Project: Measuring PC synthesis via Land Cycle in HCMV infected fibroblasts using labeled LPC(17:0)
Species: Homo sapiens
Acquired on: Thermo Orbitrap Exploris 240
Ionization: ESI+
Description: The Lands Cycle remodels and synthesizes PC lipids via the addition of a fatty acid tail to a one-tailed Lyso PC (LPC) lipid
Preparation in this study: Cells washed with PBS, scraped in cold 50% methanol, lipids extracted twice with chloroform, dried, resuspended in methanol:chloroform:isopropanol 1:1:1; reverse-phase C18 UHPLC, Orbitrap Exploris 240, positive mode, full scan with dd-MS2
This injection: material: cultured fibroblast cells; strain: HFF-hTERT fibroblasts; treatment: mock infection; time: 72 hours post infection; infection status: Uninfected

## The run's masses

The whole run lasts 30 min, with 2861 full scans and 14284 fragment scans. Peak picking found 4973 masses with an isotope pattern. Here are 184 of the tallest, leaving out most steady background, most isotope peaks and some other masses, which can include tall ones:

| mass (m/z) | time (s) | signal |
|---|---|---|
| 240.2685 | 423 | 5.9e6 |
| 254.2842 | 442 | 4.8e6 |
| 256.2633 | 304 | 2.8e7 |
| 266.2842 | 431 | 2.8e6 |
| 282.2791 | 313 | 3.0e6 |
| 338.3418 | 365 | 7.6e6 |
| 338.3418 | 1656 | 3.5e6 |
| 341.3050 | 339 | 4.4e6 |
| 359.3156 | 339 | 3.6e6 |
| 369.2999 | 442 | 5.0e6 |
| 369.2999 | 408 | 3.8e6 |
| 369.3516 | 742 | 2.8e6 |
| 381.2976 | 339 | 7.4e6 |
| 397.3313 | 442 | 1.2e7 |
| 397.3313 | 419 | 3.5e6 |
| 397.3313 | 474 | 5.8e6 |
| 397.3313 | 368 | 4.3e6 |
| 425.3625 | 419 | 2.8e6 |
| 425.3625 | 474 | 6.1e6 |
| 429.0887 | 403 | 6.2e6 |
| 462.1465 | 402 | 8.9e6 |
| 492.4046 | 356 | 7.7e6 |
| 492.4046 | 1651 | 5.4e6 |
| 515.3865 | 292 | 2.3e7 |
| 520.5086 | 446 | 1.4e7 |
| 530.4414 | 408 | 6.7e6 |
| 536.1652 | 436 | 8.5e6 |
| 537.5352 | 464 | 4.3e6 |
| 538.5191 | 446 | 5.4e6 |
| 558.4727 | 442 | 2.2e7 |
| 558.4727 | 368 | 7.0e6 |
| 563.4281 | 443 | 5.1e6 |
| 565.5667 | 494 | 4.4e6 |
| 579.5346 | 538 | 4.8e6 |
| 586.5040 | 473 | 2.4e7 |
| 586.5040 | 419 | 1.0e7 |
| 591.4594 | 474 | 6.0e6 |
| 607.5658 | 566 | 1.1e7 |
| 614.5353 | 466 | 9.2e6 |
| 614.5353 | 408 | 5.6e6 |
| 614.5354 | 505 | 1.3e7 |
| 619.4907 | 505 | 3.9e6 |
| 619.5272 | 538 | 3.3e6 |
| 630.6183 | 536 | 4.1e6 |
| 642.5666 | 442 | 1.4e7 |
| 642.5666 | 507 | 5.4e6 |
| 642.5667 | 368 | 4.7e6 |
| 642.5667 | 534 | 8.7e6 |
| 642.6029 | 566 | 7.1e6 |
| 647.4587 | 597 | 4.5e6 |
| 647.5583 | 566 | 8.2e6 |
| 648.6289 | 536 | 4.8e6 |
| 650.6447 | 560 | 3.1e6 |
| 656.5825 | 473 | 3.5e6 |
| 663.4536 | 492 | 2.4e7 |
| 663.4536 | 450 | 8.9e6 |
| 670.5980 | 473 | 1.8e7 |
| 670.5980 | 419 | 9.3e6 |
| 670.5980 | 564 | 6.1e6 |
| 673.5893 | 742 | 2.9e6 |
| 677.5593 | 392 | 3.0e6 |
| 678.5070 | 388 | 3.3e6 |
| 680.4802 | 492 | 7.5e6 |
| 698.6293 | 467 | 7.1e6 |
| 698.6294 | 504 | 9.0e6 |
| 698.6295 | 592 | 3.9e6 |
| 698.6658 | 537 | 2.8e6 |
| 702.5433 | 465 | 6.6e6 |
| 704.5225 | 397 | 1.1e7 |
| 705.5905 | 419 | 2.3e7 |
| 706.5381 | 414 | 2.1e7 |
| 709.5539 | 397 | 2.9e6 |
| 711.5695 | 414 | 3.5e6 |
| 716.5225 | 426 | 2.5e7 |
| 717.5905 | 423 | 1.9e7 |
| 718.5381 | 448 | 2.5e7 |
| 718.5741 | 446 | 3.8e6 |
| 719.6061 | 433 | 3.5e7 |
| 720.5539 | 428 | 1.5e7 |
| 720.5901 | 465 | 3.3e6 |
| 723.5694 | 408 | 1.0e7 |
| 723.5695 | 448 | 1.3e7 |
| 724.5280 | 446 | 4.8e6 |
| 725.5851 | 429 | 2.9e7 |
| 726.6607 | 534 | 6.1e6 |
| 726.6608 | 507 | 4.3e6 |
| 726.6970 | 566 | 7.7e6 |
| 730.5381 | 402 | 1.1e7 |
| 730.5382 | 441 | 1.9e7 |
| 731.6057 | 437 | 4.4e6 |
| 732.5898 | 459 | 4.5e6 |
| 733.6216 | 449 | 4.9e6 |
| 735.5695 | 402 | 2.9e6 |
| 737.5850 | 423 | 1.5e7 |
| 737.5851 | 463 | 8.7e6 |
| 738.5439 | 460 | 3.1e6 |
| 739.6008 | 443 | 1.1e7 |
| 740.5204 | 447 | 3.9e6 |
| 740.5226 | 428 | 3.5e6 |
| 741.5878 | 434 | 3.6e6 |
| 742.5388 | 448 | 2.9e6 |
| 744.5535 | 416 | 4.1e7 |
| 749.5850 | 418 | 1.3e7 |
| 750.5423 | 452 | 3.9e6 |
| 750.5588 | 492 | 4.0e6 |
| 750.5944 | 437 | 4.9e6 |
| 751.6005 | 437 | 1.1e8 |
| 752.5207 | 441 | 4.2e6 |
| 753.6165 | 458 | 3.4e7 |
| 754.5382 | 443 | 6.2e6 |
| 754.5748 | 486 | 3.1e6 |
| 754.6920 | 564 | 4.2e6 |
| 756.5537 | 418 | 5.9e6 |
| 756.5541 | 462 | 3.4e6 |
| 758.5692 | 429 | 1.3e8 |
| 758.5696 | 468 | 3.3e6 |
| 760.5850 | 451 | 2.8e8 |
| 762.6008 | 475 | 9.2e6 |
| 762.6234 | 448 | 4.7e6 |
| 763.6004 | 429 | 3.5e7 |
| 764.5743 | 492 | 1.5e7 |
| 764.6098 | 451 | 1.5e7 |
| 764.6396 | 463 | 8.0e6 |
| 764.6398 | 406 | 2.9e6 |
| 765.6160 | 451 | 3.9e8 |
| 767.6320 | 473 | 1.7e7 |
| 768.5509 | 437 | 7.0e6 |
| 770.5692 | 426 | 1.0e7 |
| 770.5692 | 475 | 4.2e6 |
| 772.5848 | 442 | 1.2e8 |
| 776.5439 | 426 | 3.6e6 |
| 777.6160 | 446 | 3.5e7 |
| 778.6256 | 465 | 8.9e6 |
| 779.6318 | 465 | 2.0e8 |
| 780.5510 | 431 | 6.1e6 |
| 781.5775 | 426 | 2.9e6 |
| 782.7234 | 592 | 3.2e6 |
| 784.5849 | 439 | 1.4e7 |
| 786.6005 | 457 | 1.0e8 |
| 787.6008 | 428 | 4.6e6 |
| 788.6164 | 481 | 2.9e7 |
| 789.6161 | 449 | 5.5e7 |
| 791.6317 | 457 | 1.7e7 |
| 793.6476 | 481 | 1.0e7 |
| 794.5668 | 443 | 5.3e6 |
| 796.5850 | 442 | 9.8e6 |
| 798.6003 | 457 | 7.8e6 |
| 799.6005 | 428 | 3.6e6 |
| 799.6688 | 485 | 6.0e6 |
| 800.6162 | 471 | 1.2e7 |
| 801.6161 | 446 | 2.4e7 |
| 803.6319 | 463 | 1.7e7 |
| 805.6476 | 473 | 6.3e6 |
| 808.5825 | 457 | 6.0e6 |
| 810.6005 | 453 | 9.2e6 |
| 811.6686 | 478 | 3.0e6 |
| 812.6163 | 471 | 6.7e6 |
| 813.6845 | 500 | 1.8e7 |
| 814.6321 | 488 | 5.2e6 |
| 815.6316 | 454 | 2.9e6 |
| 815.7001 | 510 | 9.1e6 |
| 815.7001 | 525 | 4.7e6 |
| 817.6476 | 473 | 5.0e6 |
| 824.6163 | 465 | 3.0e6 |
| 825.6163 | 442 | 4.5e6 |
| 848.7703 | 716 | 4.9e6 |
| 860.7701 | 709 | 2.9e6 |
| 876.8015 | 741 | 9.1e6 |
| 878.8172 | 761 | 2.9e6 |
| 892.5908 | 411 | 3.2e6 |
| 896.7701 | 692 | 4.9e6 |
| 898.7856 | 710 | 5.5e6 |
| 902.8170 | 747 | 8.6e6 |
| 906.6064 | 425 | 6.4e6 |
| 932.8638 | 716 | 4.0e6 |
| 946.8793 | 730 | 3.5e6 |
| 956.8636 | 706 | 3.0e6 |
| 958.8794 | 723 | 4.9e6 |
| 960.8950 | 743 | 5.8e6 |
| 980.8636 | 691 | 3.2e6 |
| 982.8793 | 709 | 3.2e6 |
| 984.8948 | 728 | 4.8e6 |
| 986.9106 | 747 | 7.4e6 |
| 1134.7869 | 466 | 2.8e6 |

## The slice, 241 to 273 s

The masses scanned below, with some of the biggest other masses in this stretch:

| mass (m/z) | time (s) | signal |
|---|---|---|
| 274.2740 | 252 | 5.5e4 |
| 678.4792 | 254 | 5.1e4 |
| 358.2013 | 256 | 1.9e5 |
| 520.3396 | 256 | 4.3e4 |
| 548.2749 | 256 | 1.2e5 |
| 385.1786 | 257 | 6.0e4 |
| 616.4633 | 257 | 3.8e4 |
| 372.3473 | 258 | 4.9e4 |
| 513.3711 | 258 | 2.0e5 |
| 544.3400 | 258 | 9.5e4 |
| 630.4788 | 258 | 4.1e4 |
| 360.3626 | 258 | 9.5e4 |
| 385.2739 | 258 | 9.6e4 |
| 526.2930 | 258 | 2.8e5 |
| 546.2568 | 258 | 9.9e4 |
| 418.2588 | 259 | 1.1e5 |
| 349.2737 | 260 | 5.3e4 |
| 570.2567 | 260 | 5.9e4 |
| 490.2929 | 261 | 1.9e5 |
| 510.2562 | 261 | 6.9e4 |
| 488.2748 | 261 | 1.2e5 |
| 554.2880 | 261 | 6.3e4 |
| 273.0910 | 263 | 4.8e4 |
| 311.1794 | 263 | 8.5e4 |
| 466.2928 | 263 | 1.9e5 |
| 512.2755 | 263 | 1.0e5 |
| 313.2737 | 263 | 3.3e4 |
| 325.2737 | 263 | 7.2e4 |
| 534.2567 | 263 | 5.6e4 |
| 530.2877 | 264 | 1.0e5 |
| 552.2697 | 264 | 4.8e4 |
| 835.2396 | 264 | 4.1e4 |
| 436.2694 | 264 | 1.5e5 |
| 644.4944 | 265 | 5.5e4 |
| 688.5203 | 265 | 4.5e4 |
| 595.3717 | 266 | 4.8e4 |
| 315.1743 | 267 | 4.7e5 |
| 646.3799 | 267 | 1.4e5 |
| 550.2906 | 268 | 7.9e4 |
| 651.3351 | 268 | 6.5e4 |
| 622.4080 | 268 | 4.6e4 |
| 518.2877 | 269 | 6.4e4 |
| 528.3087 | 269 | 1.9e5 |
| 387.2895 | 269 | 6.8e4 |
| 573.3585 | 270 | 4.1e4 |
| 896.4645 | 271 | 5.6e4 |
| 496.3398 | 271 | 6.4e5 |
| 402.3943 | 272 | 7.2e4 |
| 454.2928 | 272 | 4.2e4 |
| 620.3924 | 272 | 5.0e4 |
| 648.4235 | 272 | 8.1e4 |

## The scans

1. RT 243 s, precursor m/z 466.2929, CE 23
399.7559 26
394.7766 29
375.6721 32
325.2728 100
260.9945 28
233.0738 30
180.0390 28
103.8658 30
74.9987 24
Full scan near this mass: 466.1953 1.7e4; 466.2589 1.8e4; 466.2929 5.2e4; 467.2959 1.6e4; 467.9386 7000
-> Level 3: LPE 17:1 | C22H44NO7P | [M+H]+. Double-bond position and branching are not determined.
Peak assignments:
  325.2728 C20H37O3+

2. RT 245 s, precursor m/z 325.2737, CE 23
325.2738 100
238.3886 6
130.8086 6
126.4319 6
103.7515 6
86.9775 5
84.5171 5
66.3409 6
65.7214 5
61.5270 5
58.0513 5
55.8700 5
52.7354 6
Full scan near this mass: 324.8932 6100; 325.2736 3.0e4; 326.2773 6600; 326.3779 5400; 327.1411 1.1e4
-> The ion is C20H37O3+. This scan alone may not settle the call.

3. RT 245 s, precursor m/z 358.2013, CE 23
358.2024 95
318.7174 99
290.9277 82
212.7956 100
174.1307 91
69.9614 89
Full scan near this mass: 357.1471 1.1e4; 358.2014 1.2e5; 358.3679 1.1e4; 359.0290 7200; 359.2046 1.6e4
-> The ion is C21H28NO4+. This scan alone may not settle the call.

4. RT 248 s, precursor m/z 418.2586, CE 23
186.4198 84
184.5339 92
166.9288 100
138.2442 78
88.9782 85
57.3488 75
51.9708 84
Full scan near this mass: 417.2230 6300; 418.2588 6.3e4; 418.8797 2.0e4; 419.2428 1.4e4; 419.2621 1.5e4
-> Best ion formula, uncertain: C24H36NO5+. This ion alone may not settle the call. Some main peaks are unassigned, so the spectrum may be mixed.

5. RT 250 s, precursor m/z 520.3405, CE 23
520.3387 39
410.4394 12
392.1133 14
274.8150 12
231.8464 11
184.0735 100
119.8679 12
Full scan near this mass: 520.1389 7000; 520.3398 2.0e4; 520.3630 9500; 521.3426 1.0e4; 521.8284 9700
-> Tentatively the lipid LPC 18:2 (C26H50NO7P, [M+H]+). This scan alone may not settle the call.
Peak assignments:
  184.0735 C5H15NO4P+
  520.3387 C26H51NO7P+ (precursor)

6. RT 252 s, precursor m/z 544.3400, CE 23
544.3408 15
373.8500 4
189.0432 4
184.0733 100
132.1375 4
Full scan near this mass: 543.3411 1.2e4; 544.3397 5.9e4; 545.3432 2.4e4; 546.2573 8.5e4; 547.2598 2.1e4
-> Tentatively the lipid LPC 20:4 (C28H50NO7P, [M+H]+).
Peak assignments:
  184.0733 C5H15NO4P+
  544.3408 C28H51NO7P+ (precursor)

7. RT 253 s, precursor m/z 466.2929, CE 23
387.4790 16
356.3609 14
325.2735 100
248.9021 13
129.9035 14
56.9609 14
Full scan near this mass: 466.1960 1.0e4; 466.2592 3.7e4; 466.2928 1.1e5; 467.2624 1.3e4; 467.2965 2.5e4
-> Level 3: LPE 17:1 | C22H44NO7P | [M+H]+.
Peak assignments:
  325.2735 C20H37O3+

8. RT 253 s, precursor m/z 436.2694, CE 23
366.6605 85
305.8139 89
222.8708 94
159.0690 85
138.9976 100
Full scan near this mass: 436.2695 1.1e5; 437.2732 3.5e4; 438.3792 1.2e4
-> Best ion formula, uncertain: C24H38NO6+. This scan alone may not settle the call. Some main peaks are unassigned, so the spectrum may be mixed.

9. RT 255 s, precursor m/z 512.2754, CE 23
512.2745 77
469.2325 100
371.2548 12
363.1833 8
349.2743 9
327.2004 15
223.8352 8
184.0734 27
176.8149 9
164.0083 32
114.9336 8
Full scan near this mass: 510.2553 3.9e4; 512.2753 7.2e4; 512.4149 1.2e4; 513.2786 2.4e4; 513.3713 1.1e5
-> Best ion formula, uncertain: C24H44NNaO7P+.
Peak assignments:
  164.0083 C2H8NNaO4P+
  349.2743 C22H37O3+
  371.2548 C22H36NaO3+
  469.2325 C22H39NaO7P+
  512.2745 C24H44NNaO7P+ (precursor)

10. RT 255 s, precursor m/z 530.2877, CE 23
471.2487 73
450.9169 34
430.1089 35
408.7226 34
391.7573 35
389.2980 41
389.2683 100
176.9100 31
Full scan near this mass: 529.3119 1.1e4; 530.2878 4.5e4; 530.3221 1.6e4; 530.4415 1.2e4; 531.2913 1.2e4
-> Best ion formula, uncertain: C26H45NO8P+. This scan alone may not settle the call.

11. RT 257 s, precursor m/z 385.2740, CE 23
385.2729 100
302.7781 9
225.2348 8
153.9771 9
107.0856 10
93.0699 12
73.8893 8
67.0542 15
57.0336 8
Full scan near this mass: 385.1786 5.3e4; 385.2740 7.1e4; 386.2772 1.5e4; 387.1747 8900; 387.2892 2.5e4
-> The ion is C25H37O3+. This scan alone may not settle the call.
Peak assignments:
  57.0336 C3H5O+
  67.0542 C5H7+
  93.0699 C7H9+
  107.0856 C8H11+
  385.2729 C25H37O3+ (precursor)

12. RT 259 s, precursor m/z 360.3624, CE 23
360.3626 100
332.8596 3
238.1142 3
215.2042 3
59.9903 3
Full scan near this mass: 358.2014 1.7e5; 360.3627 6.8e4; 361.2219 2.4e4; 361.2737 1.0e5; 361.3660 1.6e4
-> Best ion formula, uncertain: C25H46N+.

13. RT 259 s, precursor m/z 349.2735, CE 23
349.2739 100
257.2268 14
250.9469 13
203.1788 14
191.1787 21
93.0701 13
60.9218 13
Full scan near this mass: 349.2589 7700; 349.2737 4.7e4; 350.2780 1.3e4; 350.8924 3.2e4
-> Best ion formula, uncertain: C22H37O3+.
Possible structures for C22H36O3 [M+H]+ (probability):
  CCOC(=O)C1CCC2(C)C(CCC3C4CCC(O)C4(C)CCC32)C1 (0.18)
  C=CC1(C)CCC2C(C)(CCC3C(C)(C)C(OC(C)=O)CCC23C)O1 (0.05)
  CCOC(=O)C1(C)CCCC2(C)C3CCC4(C)CC3(CCC12)CC4O (0.04)
  other (0.73)
Peak assignments:
  93.0701 C7H9+
  191.1787 C14H23+
  203.1788 C15H23+
  257.2268 C19H29+
  349.2739 C22H37O3+ (precursor)

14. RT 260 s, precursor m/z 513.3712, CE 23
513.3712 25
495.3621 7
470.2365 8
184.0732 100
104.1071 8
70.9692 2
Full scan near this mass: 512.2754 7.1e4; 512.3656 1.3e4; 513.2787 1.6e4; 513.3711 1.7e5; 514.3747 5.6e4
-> Tentative formulas, best first: C28H53N2O4S+ 0.09.

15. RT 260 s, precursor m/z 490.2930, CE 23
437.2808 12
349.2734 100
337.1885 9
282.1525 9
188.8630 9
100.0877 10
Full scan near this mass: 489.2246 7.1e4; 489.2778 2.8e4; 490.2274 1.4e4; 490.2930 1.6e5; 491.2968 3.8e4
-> Comes out with scan 9, and together they fit one molecule, C24H44NO7P, as [M+Na]+ there and [M+H]+ here. Fragments are those of a lysophosphatidylethanolamine. Mass fits LPE 19:3, C24H44NO7P, as [M+H]+.
Peak assignments:
  349.2734 C22H37O3+

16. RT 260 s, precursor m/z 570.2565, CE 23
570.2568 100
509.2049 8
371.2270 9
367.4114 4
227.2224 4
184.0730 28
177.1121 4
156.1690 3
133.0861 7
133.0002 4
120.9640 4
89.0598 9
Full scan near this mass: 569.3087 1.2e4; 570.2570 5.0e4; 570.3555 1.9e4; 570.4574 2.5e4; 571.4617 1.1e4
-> Not annotated.

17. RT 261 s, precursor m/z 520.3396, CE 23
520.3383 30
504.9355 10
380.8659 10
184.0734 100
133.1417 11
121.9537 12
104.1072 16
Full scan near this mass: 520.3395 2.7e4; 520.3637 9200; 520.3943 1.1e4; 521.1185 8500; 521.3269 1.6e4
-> Level 3: LPC 18:2 | C26H50NO7P | [M+H]+.
Peak assignments:
  104.1072 C5H14NO+
  184.0734 C5H15NO4P+
  520.3383 C26H51NO7P+ (precursor)

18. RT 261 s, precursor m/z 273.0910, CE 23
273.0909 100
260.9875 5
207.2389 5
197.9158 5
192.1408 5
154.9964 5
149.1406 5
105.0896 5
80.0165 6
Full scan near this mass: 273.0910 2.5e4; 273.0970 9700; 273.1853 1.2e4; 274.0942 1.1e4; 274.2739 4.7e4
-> Best ion formula, uncertain: C19H13O2+. This scan alone may not settle the call.

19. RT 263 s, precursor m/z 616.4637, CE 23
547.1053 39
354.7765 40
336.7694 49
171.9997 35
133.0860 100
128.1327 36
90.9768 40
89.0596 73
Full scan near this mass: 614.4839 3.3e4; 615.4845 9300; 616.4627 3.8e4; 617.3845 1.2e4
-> Best ion formula, uncertain: C30H66NO11+. This scan alone may not settle the call.
Possible structures for C30H62O11 [M+NH4]+ (probability):
  CCCCCCCCCCOCCOCCOCCOCCOCCOCCOCCOCCOCCOCCO (0.14)
  other (0.86)
Peak assignments:
  89.0596 C4H9O2+
  133.0860 C6H13O3+
  171.9997 C6H4O6+•

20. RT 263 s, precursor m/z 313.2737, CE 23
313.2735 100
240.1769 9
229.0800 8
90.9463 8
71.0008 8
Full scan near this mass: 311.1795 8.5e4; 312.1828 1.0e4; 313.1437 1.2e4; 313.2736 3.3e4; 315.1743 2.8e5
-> Best ion formula, uncertain: C19H37O3+. This scan alone may not settle the call.

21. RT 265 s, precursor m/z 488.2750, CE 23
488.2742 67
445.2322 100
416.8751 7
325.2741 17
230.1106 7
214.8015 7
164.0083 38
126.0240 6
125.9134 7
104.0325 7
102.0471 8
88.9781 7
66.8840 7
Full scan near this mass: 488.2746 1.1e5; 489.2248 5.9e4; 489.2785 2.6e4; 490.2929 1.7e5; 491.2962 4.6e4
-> This mass peaks at the same time as that of scan 1, and together they fit one molecule, C22H44NO7P, as [M+H]+ there and [M+Na]+ here. So this ion is probably C22H44NNaO7P+.
Peak assignments:
  164.0083 C2H8NNaO4P+
  325.2741 C20H37O3+
  445.2322 C20H39NaO7P+
  488.2742 C22H44NNaO7P+ (precursor)

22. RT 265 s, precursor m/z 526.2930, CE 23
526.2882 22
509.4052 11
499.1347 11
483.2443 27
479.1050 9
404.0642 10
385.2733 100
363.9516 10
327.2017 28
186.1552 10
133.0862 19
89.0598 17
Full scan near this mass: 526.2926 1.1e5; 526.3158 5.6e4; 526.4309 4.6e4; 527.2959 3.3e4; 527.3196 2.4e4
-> LPE 22:6, C27H44NO7P, [M+H]+; lysophosphatidylethanolamine by its class-specific fragments.
Peak assignments:
  385.2733 C25H37O3+
  526.2882 C27H45NO7P+ (precursor)

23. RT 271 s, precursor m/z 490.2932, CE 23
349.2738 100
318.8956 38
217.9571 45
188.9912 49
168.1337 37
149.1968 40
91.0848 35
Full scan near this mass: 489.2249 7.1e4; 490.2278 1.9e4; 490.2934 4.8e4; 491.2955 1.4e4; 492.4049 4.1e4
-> This mass peaks at the same time as that of scan 9, and together they fit one molecule, C24H44NO7P, as [M+Na]+ there and [M+H]+ here. Fragments are those of a lysophosphatidylethanolamine. Mass fits LPE 19:3, C24H44NO7P, as [M+H]+.
Peak assignments:
  349.2738 C22H37O3+

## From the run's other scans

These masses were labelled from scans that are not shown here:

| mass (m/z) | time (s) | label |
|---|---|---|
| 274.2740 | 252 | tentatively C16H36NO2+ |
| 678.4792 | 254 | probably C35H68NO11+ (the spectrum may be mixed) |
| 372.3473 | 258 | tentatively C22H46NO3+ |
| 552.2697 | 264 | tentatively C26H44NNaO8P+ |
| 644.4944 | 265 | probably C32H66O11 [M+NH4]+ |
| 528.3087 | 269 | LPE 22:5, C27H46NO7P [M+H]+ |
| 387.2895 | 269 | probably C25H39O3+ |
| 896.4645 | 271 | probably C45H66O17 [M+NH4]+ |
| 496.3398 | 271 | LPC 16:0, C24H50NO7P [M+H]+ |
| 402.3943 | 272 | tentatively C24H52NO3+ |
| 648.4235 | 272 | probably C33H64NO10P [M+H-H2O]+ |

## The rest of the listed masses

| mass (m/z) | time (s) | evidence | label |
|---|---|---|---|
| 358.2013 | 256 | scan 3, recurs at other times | probably C21H28NO4+ (perhaps background, or a peak's tail) |
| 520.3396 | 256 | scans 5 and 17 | LPC 18:2, C26H50NO7P [M+H]+ |
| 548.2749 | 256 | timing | probably [M+Na]+ of the molecule that gives 526.2930 (LPE 22:6) |
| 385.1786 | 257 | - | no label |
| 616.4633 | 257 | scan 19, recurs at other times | tentatively C30H66NO11+ (perhaps background, or a peak's tail) |
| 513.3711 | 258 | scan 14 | no label |
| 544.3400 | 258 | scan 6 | tentatively LPC 20:4, C28H50NO7P [M+H]+ |
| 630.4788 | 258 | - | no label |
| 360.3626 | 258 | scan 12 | tentatively C25H46N+ |
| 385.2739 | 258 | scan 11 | probably C25H37O3+ |
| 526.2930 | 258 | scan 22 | LPE 22:6, C27H44NO7P [M+H]+ |
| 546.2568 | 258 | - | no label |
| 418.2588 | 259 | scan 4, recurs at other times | tentatively C24H36NO5+ (the spectrum may be mixed) (perhaps background, or a peak's tail) |
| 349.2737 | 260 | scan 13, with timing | C22H37O3+, probably an in-source fragment of the molecule that gives 490.2929 (LPE 19:3) |
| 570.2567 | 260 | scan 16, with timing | probably [M+2Na-H]+ of the molecule that gives 526.2930 (LPE 22:6) |
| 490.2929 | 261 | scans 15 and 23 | LPE 19:3, C24H44NO7P [M+H]+ |
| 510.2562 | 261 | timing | probably [M+2Na-H]+ of the molecule that gives 466.2928 (LPE 17:1) |
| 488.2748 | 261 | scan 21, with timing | probably [M+Na]+ of the molecule that gives 466.2928 (LPE 17:1) |
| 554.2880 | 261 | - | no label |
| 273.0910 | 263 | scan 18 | tentatively C19H13O2+ |
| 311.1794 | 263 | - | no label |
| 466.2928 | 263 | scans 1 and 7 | LPE 17:1, C22H44NO7P [M+H]+ |
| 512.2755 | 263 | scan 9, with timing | probably [M+Na]+ of the molecule that gives 490.2929 (LPE 19:3) |
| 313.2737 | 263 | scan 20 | tentatively C19H37O3+ |
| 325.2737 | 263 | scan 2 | probably C20H37O3+ |
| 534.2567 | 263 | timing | probably [M+2Na-H]+ of the molecule that gives 490.2929 (LPE 19:3) |
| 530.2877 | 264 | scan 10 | tentatively C26H45NO8P+ |
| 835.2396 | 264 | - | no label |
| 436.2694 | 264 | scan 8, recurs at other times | tentatively C24H38NO6+ (the spectrum may be mixed) (perhaps background, or a peak's tail) |
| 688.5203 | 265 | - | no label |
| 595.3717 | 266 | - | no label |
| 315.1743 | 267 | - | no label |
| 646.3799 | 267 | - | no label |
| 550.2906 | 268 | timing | probably [M+Na]+ of the molecule that gives 528.3087 (LPE 22:5) |
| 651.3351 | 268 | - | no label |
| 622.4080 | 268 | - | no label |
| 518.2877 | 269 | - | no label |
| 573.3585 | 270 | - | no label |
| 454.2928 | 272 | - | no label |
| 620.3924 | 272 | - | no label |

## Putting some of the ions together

- At 258 s, 3 masses probably come from one molecule, LPE 22:6 (C27H44NO7P): 526.2930 [M+H]+, 548.2749 [M+Na]+ and 570.2567 [M+2Na-H]+.
- At 261 s, 4 masses probably come from one molecule, LPE 19:3 (C24H44NO7P): 490.2929 [M+H]+, 512.2755 [M+Na]+, 534.2567 [M+2Na-H]+ and 349.2737 fragment.
- At 263 s, 3 masses probably come from one molecule, LPE 17:1 (C22H44NO7P): 466.2928 [M+H]+, 488.2748 [M+Na]+ and 510.2562 [M+2Na-H]+.
- At 269 s, 2 masses probably come from one molecule, LPE 22:5 (C27H46NO7P): 528.3087 [M+H]+ and 550.2906 [M+Na]+.